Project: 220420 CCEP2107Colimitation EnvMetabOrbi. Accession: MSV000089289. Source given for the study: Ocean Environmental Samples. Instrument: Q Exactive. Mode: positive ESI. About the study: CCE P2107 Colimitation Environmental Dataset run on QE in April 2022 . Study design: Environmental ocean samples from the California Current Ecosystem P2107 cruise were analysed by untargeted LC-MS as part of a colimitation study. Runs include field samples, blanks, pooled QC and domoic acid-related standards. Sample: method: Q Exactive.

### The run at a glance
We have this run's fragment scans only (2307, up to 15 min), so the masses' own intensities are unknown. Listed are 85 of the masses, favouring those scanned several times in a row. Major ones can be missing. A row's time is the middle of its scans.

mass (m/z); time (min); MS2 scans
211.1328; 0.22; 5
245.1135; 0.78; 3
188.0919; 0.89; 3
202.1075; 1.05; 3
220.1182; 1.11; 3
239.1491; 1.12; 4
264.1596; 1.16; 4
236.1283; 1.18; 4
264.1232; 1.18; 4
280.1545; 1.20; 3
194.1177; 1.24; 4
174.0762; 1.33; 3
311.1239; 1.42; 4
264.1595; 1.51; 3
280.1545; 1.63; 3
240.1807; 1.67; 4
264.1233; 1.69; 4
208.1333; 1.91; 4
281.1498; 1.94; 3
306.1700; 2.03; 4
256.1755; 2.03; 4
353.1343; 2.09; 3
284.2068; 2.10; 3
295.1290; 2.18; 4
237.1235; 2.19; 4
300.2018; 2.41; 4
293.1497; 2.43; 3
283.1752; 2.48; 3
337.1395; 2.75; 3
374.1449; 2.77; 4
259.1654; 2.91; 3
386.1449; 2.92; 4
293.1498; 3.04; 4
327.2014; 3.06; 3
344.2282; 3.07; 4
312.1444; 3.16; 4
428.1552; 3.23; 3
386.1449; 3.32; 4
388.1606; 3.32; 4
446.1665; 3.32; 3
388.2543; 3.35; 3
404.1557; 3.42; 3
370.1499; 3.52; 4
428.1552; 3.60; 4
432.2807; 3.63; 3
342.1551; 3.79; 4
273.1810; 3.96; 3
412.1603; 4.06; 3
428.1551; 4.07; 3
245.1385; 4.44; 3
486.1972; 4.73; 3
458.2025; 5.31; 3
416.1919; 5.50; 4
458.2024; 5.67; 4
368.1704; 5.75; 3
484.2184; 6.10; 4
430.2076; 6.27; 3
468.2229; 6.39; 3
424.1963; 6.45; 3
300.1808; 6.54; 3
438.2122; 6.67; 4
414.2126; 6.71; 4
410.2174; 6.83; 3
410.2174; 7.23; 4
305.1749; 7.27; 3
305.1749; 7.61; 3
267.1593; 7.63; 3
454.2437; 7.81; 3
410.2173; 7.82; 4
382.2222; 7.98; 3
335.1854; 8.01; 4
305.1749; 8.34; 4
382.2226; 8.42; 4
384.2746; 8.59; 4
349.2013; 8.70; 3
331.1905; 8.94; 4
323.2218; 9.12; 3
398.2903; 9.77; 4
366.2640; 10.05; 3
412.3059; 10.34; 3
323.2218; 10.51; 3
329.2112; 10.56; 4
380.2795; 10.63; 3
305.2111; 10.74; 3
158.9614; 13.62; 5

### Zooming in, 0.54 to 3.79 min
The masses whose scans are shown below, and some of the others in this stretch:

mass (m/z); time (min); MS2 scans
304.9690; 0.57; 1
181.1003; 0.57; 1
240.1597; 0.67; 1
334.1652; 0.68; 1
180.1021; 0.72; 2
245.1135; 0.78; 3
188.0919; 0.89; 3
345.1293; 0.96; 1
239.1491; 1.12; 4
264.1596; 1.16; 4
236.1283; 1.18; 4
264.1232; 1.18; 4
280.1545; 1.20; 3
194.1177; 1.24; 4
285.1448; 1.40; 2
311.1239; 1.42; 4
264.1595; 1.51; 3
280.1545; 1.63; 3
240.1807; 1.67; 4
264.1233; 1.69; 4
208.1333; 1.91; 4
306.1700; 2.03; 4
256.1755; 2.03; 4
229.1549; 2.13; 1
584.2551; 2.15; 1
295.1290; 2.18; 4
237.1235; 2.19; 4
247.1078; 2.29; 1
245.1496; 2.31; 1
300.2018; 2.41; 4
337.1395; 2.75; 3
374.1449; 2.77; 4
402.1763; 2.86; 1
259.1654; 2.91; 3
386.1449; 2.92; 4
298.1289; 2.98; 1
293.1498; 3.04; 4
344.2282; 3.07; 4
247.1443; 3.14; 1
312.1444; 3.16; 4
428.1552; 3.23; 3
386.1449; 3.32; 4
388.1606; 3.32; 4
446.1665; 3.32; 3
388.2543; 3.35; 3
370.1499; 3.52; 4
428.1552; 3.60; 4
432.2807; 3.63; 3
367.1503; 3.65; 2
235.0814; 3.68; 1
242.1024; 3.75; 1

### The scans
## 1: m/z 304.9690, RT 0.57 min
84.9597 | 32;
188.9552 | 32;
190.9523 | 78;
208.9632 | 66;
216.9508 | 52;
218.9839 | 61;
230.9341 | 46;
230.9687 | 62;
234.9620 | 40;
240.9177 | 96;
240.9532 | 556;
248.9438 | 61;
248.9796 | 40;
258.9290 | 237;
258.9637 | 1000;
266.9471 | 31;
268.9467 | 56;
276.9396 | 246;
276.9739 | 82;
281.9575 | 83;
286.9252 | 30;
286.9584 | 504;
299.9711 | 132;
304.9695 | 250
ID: Reads as inorganic or metal-containing ion. (p = 0.80)

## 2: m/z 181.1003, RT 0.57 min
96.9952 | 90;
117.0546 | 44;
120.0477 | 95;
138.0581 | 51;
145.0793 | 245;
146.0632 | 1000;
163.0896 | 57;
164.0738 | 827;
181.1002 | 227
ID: Peaks explained: 164.0738 C6H14NO2S+, 146.0632 C6H12NOS+. Ion C6H17N2O2S+, likely [M+H]+ of C6H16N2O2S; structure open. (p = 0.77)

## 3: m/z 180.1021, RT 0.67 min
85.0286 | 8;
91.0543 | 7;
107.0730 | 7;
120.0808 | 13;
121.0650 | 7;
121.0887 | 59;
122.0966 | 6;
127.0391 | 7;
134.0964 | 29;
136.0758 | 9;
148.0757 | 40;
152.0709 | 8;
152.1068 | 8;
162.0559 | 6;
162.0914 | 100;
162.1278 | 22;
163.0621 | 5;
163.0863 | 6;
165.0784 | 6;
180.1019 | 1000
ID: Fragments: 162.0914 C10H12NO+, 148.0757 C9H10NO+, 134.0964 C9H12N+, 120.0808 C8H10N+. Ion formula C10H14NO2+; adduct and structure open. (p = 1.00)

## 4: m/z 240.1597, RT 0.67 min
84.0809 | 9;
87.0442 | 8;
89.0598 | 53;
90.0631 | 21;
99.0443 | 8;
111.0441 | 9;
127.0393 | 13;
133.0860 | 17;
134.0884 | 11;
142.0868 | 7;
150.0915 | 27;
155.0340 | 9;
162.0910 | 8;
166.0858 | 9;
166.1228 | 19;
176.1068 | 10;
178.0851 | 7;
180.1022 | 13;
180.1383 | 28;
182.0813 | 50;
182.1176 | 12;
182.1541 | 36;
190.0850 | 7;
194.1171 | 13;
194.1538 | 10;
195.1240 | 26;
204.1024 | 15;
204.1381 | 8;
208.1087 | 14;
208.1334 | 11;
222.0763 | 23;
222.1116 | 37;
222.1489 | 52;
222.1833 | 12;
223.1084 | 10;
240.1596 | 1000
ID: Fragments: 222.1489 C13H20NO2+, 182.1541 C11H20NO+, 182.0813 C9H12NO3+, 180.1383 C11H18NO+, 166.1228 C10H16NO+, 150.0915 C9H12NO+. Ion C13H22NO3+, likely [M+H]+ of C13H21NO3; structure open. (p = 0.78)

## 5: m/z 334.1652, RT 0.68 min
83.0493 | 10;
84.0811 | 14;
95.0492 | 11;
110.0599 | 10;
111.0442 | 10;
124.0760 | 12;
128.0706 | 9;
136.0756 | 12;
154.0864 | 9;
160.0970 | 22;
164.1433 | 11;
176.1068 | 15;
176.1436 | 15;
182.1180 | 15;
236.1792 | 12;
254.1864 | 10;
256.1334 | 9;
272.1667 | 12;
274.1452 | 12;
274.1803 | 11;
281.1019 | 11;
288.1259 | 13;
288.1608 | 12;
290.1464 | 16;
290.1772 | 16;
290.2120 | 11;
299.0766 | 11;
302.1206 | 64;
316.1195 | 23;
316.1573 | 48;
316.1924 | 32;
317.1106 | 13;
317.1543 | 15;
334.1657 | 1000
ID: Mass differences fit CH2O2 to 288.1608, C2H4O2 to 274.1452. Best ion formula, uncertain: C18H24NO5+. The call may need more than this one scan.

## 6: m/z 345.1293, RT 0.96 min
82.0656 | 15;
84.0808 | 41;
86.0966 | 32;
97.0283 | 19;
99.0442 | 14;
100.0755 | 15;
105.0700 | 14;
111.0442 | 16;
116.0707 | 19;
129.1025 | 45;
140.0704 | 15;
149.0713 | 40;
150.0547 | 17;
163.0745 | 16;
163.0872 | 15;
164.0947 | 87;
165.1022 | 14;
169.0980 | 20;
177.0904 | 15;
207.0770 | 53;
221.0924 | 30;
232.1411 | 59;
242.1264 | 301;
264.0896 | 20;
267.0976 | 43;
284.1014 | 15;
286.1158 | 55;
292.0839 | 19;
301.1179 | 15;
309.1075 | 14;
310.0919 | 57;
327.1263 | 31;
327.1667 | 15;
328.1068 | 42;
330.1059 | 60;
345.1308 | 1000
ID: Mass differences fit H2O + NH3 to 310.0919. Assigned ions: 310.0919 C14H16NO7+, 267.0976 C12H15N2O5+, 207.0770 C10H11N2O3+, 129.1025 C6H13N2O+. Ion C14H21N2O8+, likely [M+H]+ of C14H20N2O8; structure open. (p = 0.84)

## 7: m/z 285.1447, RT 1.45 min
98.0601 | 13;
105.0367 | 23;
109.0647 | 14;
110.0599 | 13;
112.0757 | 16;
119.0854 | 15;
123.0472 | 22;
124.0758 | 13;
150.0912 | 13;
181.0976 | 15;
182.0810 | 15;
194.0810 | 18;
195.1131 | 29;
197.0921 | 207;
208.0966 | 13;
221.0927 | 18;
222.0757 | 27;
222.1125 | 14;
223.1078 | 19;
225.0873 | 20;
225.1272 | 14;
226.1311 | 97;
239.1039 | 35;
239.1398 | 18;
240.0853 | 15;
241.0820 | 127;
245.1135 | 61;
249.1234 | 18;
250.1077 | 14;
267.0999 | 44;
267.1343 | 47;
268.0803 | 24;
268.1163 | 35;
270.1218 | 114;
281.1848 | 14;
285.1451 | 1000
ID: Assigned product ions: 245.1135 C10H17N2O5+, 241.0820 C10H13N2O5+, 197.0921 C9H13N2O3+. Ion C13H21N2O5+, likely [M+H]+ of C13H20N2O5; structure open. (p = 0.85).
Ranked candidates for C13H20N2O5 [M+H]+:
  Palythene, CC=CNC1=C(OC)C(=NCC(=O)O)CC(O)(CO)C1 0.47
  something else 0.53

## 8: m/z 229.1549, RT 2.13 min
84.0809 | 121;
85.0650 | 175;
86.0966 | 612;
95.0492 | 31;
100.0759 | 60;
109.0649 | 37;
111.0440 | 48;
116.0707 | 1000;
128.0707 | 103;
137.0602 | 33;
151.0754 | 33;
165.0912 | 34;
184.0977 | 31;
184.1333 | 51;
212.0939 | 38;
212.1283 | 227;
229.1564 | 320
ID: Assigned ions: 212.1283 C11H18NO3+, 116.0707 C5H10NO2+, 86.0966 C5H12N+. Ion C11H21N2O3+, likely [M+H]+ of C11H20N2O3; structure open. (p = 0.96)

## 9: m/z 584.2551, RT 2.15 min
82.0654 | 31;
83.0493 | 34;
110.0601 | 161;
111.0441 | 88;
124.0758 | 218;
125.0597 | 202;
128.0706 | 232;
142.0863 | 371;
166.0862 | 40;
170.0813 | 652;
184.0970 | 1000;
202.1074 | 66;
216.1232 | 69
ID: Fragment formulas: 184.0970 C9H14NO3+, 170.0813 C8H12NO3+, 142.0863 C7H12NO2+. Ion formula C24H42NO15+; adduct and structure open. (p = 0.98)

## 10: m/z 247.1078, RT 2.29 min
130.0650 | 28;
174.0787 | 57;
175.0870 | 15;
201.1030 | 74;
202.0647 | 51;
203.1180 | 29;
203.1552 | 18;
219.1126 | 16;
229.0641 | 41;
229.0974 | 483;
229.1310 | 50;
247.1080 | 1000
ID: Ion formula C13H15N2O3+; adduct and structure open. (p = 1.00)

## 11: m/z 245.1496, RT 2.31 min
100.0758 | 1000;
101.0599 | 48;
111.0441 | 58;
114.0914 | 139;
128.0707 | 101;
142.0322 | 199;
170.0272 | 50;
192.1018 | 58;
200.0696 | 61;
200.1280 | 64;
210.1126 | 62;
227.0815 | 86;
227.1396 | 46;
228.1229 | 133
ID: Fragments: 114.0914 C6H12NO+, 100.0758 C5H10NO+. Ion C11H21N2O4+, likely [M+H]+ of C11H20N2O4; structure open. (p = 0.74)

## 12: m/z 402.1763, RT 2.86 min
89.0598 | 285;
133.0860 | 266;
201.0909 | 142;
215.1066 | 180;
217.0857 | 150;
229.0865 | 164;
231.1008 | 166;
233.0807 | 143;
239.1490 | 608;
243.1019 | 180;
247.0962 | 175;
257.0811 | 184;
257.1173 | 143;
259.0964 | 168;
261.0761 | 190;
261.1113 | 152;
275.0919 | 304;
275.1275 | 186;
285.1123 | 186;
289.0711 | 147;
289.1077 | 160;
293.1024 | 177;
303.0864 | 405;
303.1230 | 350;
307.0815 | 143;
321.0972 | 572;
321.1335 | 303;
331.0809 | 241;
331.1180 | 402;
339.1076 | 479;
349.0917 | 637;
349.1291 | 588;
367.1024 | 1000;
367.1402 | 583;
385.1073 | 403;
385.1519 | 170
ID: Mass differences fit H2O + NH3 to 367.1402. Peaks explained: 349.1291 C18H21O7+, 239.1490 C10H23O6+. Ion C18H28NO9+, likely [M+NH4]+ of C18H24O9; structure open. (p = 0.97)

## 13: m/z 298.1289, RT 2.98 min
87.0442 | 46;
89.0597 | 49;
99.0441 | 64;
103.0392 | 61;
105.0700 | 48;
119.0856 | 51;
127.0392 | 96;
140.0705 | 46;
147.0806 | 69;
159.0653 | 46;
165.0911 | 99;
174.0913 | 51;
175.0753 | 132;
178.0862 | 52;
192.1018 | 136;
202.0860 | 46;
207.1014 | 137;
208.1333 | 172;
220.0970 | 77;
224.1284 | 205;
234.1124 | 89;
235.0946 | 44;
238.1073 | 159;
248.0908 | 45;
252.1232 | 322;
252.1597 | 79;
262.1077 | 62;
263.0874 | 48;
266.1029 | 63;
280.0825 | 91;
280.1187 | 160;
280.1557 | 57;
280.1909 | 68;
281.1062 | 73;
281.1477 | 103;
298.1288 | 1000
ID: Assigned product ions: 252.1232 C13H18NO4+, 224.1284 C12H18NO3+. Ion C14H20NO6+, likely [M+H]+ of C14H19NO6; structure open. (p = 0.86)

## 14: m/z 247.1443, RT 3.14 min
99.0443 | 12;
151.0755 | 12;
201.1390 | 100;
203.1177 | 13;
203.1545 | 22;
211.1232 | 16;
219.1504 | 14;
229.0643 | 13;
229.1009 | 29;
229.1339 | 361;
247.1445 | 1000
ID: Ion formula C14H19N2O2+; adduct and structure open. (p = 1.00)

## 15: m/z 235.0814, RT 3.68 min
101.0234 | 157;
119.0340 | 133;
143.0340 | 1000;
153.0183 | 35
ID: Fragments: 143.0340 C6H7O4+, 119.0340 C4H7O4+, 101.0234 C4H5O3+. Ion C9H15O7+, likely [M+H]+ of C9H14O7; structure open. (p = 0.99)

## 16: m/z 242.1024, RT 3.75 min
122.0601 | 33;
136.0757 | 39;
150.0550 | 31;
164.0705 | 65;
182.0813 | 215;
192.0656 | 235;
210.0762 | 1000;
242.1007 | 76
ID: Assigned ions: 210.0762 C10H12NO4+, 192.0656 C10H10NO3+, 182.0813 C9H12NO3+, 164.0705 C9H10NO2+. Ion C11H16NO5+, likely [M+H]+ of C11H15NO5; structure open. (p = 0.89)

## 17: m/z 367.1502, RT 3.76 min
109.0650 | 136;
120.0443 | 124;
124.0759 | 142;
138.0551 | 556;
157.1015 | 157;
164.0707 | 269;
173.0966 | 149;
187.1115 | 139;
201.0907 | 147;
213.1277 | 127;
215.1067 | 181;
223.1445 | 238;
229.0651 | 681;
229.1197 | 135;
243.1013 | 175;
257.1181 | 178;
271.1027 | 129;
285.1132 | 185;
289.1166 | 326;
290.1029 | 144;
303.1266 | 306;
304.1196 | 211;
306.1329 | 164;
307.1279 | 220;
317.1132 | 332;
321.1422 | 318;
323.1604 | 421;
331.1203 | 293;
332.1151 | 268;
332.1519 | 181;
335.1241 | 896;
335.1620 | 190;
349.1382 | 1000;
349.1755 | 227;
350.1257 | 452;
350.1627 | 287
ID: Mass differences fit CH4O to 335.1241, CO2 to 323.1604, C8H13NO5 to 164.0707. Fragments with one fitting formula: 157.1015 C12H13+, 138.0551 C7H8NO2+, 124.0759 C7H10NO+, 109.0650 C7H9O+. No formula scored well. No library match.

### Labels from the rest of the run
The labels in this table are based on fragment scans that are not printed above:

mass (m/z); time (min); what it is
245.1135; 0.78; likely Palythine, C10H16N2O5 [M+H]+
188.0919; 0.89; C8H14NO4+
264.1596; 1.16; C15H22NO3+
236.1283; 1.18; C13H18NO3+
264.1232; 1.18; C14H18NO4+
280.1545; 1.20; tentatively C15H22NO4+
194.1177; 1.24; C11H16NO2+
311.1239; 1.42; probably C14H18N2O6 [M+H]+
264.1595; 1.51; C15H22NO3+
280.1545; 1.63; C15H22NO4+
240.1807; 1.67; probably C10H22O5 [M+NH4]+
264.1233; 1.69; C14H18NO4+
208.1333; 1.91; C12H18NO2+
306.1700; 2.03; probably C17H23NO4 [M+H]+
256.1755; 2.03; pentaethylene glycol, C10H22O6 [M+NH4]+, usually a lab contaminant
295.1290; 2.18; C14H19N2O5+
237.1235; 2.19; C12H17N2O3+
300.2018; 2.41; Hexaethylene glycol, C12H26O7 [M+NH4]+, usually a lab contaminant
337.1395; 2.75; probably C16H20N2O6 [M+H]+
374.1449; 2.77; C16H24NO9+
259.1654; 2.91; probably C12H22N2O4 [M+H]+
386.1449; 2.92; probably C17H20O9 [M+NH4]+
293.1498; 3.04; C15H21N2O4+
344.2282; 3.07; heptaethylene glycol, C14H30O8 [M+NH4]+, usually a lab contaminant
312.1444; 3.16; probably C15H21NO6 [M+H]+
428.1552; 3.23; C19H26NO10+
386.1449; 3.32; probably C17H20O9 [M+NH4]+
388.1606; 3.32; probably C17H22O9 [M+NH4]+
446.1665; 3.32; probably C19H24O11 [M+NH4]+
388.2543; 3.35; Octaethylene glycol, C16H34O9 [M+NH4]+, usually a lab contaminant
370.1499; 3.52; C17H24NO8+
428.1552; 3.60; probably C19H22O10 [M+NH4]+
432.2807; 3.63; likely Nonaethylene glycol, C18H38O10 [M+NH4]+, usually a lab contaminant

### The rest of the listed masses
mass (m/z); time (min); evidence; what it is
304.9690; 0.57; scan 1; probably an inorganic or metal-containing ion
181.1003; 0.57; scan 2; probably C6H16N2O2S [M+H]+
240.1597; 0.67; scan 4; probably C13H21NO3 [M+H]+
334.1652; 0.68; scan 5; tentatively C18H24NO5+
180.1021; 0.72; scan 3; C10H14NO2+
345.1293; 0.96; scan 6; probably C14H20N2O8 [M+H]+
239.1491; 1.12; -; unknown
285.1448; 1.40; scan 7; probably C13H20N2O5 [M+H]+
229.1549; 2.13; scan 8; probably C11H20N2O3 [M+H]+
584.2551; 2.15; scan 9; C24H42NO15+
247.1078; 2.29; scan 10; C13H15N2O3+
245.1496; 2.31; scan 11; probably C11H20N2O4 [M+H]+
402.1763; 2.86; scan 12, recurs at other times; probably C18H24O9 [M+NH4]+ (perhaps background, or a peak's tail)
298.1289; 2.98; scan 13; probably C14H19NO6 [M+H]+
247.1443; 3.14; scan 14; C14H19N2O2+
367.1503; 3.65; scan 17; unknown
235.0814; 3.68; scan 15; probably C9H14O7 [M+H]+
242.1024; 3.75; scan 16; probably C11H15NO5 [M+H]+